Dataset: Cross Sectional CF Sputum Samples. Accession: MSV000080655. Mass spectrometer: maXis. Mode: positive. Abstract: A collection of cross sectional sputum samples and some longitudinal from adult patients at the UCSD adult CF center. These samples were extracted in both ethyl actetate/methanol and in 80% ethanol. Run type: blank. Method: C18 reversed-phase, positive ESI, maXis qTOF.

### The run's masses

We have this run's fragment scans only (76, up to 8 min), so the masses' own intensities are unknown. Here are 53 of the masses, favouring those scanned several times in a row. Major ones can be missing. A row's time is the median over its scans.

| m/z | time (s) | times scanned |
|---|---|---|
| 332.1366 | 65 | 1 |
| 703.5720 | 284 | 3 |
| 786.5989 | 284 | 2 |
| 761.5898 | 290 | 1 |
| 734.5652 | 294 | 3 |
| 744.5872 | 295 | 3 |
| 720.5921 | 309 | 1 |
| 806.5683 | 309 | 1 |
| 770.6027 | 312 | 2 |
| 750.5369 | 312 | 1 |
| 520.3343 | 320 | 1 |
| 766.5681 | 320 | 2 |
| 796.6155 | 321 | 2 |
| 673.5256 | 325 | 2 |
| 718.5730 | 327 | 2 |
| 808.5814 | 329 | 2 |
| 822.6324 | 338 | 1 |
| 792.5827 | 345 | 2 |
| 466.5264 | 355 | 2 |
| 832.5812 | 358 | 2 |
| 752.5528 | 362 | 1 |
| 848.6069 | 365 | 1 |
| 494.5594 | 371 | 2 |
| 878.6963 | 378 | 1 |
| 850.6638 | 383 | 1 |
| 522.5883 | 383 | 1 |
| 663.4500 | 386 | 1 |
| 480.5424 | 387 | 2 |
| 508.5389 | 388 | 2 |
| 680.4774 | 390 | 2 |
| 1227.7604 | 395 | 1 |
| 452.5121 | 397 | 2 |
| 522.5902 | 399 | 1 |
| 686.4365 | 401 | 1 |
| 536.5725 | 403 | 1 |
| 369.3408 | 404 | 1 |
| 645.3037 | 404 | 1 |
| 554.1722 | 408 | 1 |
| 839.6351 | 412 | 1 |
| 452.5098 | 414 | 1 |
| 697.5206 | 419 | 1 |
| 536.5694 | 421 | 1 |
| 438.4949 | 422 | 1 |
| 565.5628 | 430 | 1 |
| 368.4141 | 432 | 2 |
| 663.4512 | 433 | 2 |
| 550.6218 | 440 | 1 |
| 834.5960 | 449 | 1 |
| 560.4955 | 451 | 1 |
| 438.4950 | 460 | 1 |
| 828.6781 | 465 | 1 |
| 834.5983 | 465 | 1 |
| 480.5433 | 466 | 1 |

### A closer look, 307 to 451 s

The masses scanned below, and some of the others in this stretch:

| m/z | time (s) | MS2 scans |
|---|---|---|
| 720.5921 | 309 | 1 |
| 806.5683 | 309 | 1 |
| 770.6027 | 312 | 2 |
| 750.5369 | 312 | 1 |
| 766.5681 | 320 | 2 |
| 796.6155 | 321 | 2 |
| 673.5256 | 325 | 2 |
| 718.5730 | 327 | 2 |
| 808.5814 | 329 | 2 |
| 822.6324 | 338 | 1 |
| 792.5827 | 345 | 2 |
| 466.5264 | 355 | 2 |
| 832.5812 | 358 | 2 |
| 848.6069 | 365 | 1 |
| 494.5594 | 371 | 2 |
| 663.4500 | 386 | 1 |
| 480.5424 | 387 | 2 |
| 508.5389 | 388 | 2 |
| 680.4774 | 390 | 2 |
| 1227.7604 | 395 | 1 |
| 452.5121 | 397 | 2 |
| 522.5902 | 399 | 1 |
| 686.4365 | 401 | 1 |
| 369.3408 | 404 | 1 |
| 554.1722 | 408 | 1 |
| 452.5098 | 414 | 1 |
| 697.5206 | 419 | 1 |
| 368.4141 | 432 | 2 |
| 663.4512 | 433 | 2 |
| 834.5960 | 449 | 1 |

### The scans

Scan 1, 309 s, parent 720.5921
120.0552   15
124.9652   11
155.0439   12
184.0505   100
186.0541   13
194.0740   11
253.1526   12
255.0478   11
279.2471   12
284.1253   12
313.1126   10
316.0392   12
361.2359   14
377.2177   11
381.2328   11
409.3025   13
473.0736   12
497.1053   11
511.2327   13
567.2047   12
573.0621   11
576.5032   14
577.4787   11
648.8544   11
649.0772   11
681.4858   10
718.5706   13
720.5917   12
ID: Tentative composition C40H83NO7P+. A better scan would help confirm this.

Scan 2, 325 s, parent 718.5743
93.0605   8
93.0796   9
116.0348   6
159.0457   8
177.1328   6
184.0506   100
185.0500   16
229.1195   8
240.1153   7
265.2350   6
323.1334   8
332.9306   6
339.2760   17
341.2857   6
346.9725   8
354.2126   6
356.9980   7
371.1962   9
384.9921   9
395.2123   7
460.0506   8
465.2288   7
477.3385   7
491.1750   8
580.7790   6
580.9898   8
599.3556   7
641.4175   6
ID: Tentatively the lipid PC O-32:1 (C40H80NO7P, [M+H]+). (p = 0.64).
Peak assignments: 371.1962 = C19H32O5P+; 341.2857 = C24H37O+; 229.1195 = C8H22O5P+; 116.0348 = C4H6NO3+

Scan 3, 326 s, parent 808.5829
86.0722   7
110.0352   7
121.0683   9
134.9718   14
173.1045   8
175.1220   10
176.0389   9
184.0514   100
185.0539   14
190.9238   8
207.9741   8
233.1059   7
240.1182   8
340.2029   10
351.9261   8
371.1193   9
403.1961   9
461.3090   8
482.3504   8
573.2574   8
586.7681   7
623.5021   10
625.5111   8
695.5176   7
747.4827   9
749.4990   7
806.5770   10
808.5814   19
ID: Tentatively the lipid PC O-36:3;O (C44H84NO8P, [M+Na]+). (p = 0.56)

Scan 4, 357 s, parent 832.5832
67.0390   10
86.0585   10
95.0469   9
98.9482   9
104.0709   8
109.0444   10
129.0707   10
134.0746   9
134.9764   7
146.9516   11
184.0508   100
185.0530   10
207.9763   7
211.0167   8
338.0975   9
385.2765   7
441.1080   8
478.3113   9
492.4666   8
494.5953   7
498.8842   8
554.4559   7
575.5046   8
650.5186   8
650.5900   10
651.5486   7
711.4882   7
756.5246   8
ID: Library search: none. No formula scored well.

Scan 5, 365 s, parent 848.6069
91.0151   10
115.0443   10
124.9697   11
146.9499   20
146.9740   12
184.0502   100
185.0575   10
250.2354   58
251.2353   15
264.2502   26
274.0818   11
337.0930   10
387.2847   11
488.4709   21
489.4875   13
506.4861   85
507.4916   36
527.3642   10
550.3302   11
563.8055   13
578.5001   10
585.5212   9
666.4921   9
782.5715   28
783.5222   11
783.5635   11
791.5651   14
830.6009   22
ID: The ion is C45H86NO13+. A better scan would help confirm this.

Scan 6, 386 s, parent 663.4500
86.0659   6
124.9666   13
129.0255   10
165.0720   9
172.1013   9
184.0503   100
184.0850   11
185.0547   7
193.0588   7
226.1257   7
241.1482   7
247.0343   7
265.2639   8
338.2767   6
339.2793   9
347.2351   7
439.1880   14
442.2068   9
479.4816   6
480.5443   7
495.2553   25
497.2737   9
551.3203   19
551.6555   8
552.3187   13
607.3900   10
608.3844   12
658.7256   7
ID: Tentative composition C42H64O4P+. A better scan would help confirm this.

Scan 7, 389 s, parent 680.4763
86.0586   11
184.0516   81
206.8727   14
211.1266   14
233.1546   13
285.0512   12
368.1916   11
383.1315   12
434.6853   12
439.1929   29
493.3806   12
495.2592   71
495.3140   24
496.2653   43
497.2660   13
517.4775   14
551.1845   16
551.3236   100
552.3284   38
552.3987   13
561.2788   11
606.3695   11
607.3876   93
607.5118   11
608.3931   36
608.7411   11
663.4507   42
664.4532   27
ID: Tentative composition C42H67NO4P+. A better scan would help confirm this.

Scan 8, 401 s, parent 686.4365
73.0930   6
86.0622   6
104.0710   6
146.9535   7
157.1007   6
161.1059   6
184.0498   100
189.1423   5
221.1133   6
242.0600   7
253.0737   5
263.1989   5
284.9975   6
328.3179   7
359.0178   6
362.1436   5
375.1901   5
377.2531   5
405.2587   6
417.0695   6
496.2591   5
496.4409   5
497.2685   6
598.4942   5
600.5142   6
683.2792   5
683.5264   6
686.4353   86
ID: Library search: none. No formula scored well.

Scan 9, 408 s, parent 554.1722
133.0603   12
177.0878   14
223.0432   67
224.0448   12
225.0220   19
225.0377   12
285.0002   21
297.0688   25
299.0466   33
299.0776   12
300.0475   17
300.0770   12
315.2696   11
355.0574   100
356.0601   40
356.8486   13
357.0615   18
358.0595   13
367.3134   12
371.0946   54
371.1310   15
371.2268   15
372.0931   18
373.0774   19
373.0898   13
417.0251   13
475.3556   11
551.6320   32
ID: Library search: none. No formula scored well.

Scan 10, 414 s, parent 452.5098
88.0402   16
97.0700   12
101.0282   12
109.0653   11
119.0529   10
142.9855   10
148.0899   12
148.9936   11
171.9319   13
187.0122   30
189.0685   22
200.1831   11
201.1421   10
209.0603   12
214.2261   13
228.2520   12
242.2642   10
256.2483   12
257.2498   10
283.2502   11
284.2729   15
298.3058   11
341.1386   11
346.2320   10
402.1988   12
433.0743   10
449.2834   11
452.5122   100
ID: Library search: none. No formula scored well.

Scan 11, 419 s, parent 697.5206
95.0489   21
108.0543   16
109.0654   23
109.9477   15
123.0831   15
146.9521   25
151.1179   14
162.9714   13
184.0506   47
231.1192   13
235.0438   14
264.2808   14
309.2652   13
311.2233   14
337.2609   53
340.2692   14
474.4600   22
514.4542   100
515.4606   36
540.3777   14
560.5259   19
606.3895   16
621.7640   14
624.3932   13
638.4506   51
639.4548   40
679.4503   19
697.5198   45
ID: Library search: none. No formula scored well. Precursor loses C3H9N to 638.4506.

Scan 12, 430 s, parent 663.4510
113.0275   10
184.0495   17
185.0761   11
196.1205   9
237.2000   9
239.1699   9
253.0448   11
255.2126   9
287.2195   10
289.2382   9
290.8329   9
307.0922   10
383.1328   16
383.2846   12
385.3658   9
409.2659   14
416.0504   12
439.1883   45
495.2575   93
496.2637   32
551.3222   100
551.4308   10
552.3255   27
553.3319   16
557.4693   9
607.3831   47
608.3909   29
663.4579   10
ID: The ion is C42H64O4P+. Some main peaks are unassigned, so the spectrum may be mixed.

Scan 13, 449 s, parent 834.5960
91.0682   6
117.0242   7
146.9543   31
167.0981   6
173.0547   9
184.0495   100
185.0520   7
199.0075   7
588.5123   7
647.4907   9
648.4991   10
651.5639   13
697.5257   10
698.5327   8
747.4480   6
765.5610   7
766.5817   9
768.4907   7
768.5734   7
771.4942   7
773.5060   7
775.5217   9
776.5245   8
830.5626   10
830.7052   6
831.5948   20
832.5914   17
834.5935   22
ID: Tentative composition C44H84NO13+. A better scan would help confirm this. Some main peaks are unassigned, so the spectrum may be mixed.

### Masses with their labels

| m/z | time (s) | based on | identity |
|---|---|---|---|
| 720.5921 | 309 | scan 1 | tentatively C40H83NO7P+ |
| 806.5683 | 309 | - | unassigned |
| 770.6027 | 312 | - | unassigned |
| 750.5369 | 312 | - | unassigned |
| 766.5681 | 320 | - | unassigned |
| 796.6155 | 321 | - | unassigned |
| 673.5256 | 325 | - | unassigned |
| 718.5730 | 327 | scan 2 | tentatively PC O-32:1, C40H80NO7P [M+H]+ |
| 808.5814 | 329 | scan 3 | tentatively PC O-36:3;O, C44H84NO8P [M+Na]+ |
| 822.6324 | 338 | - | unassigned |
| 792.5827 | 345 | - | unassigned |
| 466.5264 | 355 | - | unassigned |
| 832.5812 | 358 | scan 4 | unassigned |
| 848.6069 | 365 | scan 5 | probably C45H86NO13+ |
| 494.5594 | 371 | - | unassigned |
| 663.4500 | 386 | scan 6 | tentatively C42H64O4P+ |
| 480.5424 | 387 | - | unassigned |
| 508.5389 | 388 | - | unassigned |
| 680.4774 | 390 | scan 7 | tentatively C42H67NO4P+ |
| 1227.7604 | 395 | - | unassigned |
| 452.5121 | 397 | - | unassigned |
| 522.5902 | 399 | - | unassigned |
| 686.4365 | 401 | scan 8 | unassigned |
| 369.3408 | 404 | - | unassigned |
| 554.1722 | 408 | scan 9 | unassigned |
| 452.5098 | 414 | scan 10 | unassigned |
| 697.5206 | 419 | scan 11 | unassigned |
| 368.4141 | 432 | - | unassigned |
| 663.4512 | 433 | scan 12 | probably C42H64O4P+ (the spectrum may be mixed) |
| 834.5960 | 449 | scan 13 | tentatively C44H84NO13+ (the spectrum may be mixed) |